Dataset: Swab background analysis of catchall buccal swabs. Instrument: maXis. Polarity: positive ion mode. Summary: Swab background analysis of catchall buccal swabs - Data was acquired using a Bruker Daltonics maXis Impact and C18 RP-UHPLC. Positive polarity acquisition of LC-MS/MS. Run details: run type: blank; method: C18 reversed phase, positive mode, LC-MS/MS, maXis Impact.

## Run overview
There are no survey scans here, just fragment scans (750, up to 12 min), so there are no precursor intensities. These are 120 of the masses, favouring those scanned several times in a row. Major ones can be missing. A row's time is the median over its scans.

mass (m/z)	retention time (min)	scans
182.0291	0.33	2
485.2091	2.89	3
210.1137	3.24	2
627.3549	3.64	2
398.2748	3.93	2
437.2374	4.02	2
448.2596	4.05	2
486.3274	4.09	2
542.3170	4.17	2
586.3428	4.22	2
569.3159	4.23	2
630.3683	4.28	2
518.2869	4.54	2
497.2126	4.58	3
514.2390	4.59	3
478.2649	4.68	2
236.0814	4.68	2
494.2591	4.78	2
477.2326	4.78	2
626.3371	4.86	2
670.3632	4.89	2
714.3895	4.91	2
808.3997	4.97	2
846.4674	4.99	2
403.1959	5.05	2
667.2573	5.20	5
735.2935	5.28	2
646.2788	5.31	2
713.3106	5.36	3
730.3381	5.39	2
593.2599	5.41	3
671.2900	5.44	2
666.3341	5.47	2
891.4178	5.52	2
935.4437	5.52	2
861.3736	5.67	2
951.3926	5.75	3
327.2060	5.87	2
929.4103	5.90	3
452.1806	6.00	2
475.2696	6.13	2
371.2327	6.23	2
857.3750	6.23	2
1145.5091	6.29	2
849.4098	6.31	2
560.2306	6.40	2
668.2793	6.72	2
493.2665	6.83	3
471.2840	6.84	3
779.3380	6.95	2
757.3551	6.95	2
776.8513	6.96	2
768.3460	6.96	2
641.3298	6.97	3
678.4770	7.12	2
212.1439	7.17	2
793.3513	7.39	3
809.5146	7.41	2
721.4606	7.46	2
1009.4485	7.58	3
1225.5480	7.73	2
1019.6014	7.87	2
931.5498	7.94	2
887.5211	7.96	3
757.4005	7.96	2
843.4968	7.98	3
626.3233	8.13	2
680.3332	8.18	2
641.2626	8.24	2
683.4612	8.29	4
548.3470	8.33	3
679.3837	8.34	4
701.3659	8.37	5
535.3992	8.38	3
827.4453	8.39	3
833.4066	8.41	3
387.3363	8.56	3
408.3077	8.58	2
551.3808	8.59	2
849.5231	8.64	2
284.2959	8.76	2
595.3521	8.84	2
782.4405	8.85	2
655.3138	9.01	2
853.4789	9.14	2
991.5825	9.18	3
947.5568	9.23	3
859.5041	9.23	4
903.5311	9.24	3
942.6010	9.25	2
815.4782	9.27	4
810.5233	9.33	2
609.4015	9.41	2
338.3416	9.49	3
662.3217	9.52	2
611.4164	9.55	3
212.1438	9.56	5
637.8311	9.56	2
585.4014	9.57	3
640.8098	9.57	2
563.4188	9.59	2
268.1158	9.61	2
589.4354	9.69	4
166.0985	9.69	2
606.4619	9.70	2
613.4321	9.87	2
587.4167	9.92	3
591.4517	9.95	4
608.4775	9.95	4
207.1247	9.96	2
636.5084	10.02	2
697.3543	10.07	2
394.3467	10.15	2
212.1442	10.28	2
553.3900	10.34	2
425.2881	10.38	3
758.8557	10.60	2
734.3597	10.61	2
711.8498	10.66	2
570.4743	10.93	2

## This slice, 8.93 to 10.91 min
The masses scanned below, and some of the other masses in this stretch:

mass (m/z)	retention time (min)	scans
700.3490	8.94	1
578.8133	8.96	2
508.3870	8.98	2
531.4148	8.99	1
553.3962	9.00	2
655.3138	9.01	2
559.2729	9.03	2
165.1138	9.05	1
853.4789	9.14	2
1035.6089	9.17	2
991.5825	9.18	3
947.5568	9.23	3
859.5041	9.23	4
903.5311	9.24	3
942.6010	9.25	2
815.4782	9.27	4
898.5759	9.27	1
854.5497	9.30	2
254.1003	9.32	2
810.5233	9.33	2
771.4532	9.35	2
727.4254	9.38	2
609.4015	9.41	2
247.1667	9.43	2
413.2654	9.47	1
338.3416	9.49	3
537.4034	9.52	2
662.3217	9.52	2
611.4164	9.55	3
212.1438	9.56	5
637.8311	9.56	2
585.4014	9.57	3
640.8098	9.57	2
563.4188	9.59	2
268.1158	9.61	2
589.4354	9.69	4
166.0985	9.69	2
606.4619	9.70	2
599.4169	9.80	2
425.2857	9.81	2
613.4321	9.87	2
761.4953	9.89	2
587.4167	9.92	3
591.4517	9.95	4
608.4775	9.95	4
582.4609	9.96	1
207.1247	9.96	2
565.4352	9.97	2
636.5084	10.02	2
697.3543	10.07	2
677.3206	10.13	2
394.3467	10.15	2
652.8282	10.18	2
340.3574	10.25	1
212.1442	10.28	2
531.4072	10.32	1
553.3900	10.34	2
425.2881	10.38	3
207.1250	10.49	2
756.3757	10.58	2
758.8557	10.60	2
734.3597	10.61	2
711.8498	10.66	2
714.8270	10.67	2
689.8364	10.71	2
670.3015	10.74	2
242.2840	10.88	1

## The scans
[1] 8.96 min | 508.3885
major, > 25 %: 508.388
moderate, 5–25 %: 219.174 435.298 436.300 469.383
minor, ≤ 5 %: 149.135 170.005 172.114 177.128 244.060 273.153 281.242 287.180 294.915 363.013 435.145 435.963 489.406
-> No formula scored well. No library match.

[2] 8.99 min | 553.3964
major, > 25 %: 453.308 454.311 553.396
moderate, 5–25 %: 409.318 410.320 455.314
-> C32H54N2NaO4+; most likely C32H54N2O4 as [M+Na]+. No structure assigned. Another ion of the same compound would help confirm this. Confidence 0.84.
Peaks: 453.308: C26H42N2NaO3+; 553.396: precursor

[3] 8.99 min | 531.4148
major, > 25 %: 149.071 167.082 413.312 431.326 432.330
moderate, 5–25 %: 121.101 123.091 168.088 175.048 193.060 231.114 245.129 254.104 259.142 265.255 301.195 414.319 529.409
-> Elutes with scan 2, and the two masses fit one molecule, C32H54N2O4, as [M+Na]+ there and [M+H]+ here. The ion is then C32H55N2O4+.
Peaks: 121.101: C9H13+; 123.091: C7H11N2+; 149.071: C8H9N2O+; 167.082: C8H11N2O2+; 193.060: C9H9N2O3+; 231.114: C13H15N2O2+; 245.129: C14H17N2O2+; 259.142: C15H19N2O2+; 265.255: C18H33O+; 413.312: C26H41N2O2+; 414.319: C30H40N+

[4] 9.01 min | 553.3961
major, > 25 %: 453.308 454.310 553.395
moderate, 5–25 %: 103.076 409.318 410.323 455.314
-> C32H54N2NaO4+; most likely C32H54N2O4 as [M+Na]+. No structure assigned. Another ion of the same compound would help confirm this. Confidence 0.83.
Peaks: 103.076: C5H11O2+; 553.395: precursor

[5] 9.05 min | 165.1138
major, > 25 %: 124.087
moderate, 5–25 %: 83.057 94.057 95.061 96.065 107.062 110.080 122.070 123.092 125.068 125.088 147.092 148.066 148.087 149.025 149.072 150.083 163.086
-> The ion is C8H13N4+. Confidence 0.94.
Peaks: 95.061: C5H7N2+ (C3H6N2 lost); 107.062: C6H7N2+ (C2H6N2 lost); 122.070: C6H8N3+ (C2H5N lost); 123.092: C7H11N2+ (CH2N2 lost); 124.087: C6H10N3+ (C2H3N lost); 148.087: C8H10N3+ (NH3 lost)

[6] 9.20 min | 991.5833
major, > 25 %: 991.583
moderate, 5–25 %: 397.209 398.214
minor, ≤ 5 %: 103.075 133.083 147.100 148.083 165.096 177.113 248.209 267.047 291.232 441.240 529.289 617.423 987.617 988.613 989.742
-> No formula scored well. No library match.

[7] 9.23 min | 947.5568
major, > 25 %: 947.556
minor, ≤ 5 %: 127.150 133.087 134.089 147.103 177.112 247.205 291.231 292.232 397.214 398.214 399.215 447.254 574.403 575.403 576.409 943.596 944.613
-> By mass alone: 127.150 C9H19+. No formula scored well. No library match.

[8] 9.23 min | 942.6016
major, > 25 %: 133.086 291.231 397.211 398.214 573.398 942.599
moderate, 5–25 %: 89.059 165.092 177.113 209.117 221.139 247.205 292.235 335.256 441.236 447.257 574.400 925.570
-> Losses from the precursor: NH3 to 925.570. By mass alone: 89.059 C4H9O2+. No formula scored well. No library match.

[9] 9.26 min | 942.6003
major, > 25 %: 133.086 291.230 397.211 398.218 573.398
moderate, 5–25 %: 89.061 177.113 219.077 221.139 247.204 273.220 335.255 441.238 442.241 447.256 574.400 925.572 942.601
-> By mass alone: 89.061 C4H9O2+. No formula scored well. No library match.

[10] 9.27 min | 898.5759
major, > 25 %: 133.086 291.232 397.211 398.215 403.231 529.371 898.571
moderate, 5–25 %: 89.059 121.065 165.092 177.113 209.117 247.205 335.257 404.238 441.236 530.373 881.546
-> Losses from the precursor: NH3 to 881.546. By mass alone: 89.059 C4H9O2+. No formula scored well. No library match.

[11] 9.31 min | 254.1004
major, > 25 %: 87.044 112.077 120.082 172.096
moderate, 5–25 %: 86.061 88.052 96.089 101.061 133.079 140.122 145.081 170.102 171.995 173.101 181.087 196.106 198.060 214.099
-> By mass alone: 87.044 C4H7O2+, 86.061 C4H8NO+. Formula candidates: C12H16NO5+ 0.39. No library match.

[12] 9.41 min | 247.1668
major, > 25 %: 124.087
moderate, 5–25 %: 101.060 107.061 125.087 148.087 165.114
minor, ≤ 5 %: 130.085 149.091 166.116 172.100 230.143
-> Ion formula probably C12H19N6+. Confidence 0.74.
Peaks: 107.061: C6H7N2+; 124.087: C6H10N3+; 148.087: C8H10N3+ (C4H9N3 lost); 165.114: C8H13N4+ (C4H6N2 lost)

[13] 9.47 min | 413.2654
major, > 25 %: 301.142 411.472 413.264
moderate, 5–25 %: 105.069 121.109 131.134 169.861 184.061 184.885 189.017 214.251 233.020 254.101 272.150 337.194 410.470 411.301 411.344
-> The ion is C24H38NaO4+. Another ion of the same compound would help confirm this.

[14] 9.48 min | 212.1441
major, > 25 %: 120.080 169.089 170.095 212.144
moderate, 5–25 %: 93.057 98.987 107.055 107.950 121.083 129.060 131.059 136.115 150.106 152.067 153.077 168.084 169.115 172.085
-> C15H18N+; most likely C15H17N as [M+H]+. No structure assigned. Confidence 0.82.
Peaks: 120.080: C8H10N+ (C7H8 lost); 170.095: C12H12N+ (C3H6 lost); 212.144: precursor
Chance of each structure for C15H17N [M+H]+: N-phenyl-4-propan-2-ylaniline, CC(C)c1ccc(Nc2ccccc2)cc1, p=20%; N-phenyl-3-propan-2-ylaniline, CC(C)c1cccc(Nc2ccccc2)c1, p=9%; not listed, p=71%

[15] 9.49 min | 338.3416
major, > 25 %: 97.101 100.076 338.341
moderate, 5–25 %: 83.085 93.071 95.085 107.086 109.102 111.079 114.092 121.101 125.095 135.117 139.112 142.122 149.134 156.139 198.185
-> Tentatively the lipid FA 22:1 amide (C22H43NO, [M+H]+). Confidence 0.95.
Peaks: 83.085: C6H11+; 93.071: C7H9+; 95.085: C7H11+; 97.101: C7H13+; 100.076: C5H10NO+; 107.086: C8H11+; 109.102: C8H13+; 111.079: C7H11O+; 114.092: C6H12NO+; 121.101: C9H13+; 125.095: C8H13O+; 135.117: C10H15+; 139.112: C9H15O+; 142.122: C8H16NO+; 149.134: C11H17+; 156.139: C9H18NO+; 198.185: C12H24NO+; 338.341: precursor

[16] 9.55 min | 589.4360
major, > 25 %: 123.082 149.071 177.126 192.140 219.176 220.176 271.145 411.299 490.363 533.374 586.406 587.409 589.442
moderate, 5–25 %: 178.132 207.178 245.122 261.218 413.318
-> Losses from the precursor: C4H8 to 533.374. No formula scored well. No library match.

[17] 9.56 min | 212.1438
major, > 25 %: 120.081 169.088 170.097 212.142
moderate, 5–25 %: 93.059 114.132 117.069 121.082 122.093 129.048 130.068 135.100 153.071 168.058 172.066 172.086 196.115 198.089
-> C15H18N+; most likely C15H17N as [M+H]+. No structure assigned. Confidence 0.82.
Peaks: 117.069: C9H9+ (C6H9N lost); 120.081: C8H10N+ (C7H8 lost); 153.071: C12H9+ (C3H9N lost); 170.097: C12H12N+ (C3H6 lost); 212.142: precursor

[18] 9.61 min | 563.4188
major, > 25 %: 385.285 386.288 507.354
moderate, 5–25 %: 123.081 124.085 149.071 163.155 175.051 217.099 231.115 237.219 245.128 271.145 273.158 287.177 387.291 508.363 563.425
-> Losses from the precursor: C4H8 to 507.354. By mass alone: 163.155 C6H19N4O+. Formula candidates: C36H55N2O3+ 0.15. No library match.

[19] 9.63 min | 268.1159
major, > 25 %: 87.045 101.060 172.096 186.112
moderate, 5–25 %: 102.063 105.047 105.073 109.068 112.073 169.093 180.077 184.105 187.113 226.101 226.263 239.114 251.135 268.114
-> By mass alone: 87.045 C4H7O2+. No formula scored well. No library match.

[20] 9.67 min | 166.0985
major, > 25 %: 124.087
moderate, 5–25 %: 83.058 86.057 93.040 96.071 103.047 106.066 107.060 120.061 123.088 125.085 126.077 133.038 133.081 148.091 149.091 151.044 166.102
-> Losses from the precursor: C2H2O to 124.087. Formula candidates: C8H12N3O+ 0.29. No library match.

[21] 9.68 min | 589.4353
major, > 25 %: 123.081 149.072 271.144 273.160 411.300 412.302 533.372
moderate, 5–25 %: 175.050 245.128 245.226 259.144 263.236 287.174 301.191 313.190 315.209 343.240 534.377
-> Losses from the precursor: C4H8 to 533.372. No formula scored well. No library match.

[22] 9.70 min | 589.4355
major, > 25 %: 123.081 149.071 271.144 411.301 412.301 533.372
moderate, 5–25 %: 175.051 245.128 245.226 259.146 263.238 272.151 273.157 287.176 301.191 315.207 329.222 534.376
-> Losses from the precursor: C4H8 to 533.372. No formula scored well. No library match.

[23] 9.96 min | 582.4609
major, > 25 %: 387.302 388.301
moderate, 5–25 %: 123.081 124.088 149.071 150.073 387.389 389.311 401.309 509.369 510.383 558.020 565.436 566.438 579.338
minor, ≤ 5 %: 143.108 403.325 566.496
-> Formula candidates: C36H60N3O3+ 0.32. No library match.

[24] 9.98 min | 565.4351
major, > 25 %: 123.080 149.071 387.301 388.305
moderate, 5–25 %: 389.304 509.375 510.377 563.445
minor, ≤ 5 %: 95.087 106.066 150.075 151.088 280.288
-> Losses from the precursor: C4H8 to 509.375. Formula candidates: C36H57N2O3+ 0.22. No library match.

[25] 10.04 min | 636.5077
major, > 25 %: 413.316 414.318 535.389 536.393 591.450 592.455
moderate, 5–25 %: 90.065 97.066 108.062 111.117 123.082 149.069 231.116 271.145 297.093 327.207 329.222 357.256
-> Losses from the precursor: C2H7N to 591.450. By mass alone: 111.117 C8H15+. Formula candidates: C40H66N3O3+ 0.09. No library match.

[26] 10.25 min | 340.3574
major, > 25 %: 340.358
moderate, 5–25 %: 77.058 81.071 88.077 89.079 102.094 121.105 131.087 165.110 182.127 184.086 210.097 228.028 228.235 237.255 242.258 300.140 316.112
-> Ion formula probably C22H46NO+. A better scan would help confirm this.

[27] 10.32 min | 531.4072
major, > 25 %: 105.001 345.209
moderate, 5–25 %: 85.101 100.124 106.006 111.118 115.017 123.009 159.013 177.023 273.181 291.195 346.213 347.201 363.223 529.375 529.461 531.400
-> C30H59O5S+; most likely C30H58O5S as [M+H]+. No structure assigned. Confidence 0.91. Likely class: Carboxylic acids and derivatives.
Peaks: 85.101: C6H13+; 105.001: C3H5O2S+; 111.118: C8H15+; 159.013: C6H7O3S+; 177.023: C6H9O4S+; 291.195: C18H27O3+; 345.209: C18H33O4S+; 363.223: C18H35O5S+
Chance of each structure for C30H58O5S [M+H]+: Didodecyl 3,3'-sulphinylbispropionate, CCCCCCCCCCCCOC(=O)CC[S+]([O-])CCC(=O)OCCCCCCCCCCCC, p=20%; CCCCCCCCCCCCOC(=O)CCSCCC(=O)OCCCCCCC(O)CCCCC, p=18%; not listed, p=62%

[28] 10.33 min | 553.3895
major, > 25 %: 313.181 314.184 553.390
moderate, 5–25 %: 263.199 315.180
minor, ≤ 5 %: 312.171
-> Appears at about the same time as scan 27, and the two masses fit one molecule, C30H58O5S, as [M+H]+ there and [M+Na]+ here. That would make the ion C30H58NaO5S+.
Chance of each structure for C30H58O5S [M+Na]+: Didodecyl 3,3'-sulphinylbispropionate, CCCCCCCCCCCCOC(=O)CC[S+]([O-])CCC(=O)OCCCCCCCCCCCC, p=37%; not listed, p=63%

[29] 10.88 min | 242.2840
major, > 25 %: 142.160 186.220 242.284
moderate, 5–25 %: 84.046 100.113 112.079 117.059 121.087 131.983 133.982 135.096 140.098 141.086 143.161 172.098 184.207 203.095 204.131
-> The ion is C16H36N+. Confidence 0.99. Likely class: Organonitrogen compounds.
Peaks: 100.113: C6H14N+; 142.160: C9H20N+; 184.207: C12H26N+ (C4H10 lost); 186.220: C12H28N+ (C4H8 lost); 242.284: precursor

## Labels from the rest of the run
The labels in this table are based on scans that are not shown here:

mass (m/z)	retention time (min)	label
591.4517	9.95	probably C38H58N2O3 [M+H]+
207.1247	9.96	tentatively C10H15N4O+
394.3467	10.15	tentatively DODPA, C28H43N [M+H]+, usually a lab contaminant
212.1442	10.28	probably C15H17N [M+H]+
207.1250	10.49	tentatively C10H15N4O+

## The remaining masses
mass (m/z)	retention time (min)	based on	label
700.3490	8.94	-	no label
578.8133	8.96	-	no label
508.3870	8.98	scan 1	no label
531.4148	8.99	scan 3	probably C32H54N2O4 [M+H]+
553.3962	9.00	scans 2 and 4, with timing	probably [M+Na]+ of the molecule that gives 531.4148 (C32H54N2O4)
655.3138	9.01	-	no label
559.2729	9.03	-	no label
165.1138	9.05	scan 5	C8H13N4+
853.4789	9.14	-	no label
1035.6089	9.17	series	likely an ethoxylated polymer, in a series with steps of C2H4O
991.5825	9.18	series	likely an ethoxylated polymer, in a series with steps of C2H4O
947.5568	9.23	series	likely an ethoxylated polymer, in a series with steps of C2H4O
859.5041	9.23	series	likely an ethoxylated polymer, in a series with steps of C2H4O
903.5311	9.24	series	likely an ethoxylated polymer, in a series with steps of C2H4O
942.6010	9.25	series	likely an ethoxylated polymer, in a series with steps of C2H4O
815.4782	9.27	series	likely an ethoxylated polymer, in a series with steps of C2H4O
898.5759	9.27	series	likely an ethoxylated polymer, in a series with steps of C2H4O
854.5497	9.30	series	likely an ethoxylated polymer, in a series with steps of C2H4O
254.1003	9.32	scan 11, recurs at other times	no label (perhaps background, or a peak's tail)
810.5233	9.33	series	likely an ethoxylated polymer, in a series with steps of C2H4O
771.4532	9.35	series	likely an ethoxylated polymer, in a series with steps of C2H4O
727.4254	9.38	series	likely an ethoxylated polymer, in a series with steps of C2H4O
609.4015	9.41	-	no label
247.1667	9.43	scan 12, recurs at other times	tentatively C12H19N6+ (perhaps background, or a peak's tail)
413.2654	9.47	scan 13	probably C24H38NaO4+
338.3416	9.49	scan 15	tentatively FA 22:1 amide, C22H43NO [M+H]+, usually a lab contaminant
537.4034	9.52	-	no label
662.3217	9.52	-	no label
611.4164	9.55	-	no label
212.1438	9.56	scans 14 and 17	probably C15H17N [M+H]+
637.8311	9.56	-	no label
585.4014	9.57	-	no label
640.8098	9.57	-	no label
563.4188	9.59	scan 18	no label
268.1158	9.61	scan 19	no label
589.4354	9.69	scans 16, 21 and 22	no label
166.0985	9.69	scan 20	no label
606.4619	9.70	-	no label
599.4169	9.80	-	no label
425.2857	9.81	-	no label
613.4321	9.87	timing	probably [M+Na]+ of the molecule that gives 591.4517 (C38H58N2O3)
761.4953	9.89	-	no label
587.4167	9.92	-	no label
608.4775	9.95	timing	probably [M+NH4]+ of the molecule that gives 591.4517 (C38H58N2O3)
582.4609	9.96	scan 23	no label
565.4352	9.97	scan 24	no label
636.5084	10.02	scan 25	no label
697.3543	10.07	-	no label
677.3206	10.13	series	likely an ethoxylated polymer, in a series with steps of C2H4O
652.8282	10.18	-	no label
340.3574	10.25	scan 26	tentatively C22H46NO+
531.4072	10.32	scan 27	probably C30H58O5S [M+H]+
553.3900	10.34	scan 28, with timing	probably [M+Na]+ of the molecule that gives 531.4072 (C30H58O5S)
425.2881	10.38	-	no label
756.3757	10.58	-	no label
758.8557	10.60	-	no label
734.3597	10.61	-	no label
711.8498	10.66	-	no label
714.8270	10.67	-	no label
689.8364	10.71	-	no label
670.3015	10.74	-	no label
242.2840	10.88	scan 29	C16H36N+

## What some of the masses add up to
- At 8.99 min, 2 masses probably come from one molecule, C32H54N2O4: 531.4148 [M+H]+ and 553.3962 [M+Na]+.
- At 9.95 min, 3 masses probably come from one molecule, C38H58N2O3: 591.4517 [M+H]+, 613.4321 [M+Na]+ and 608.4775 [M+NH4]+.
- At 10.32 min, 2 masses probably come from one molecule, C30H58O5S: 531.4072 [M+H]+ and 553.3900 [M+Na]+.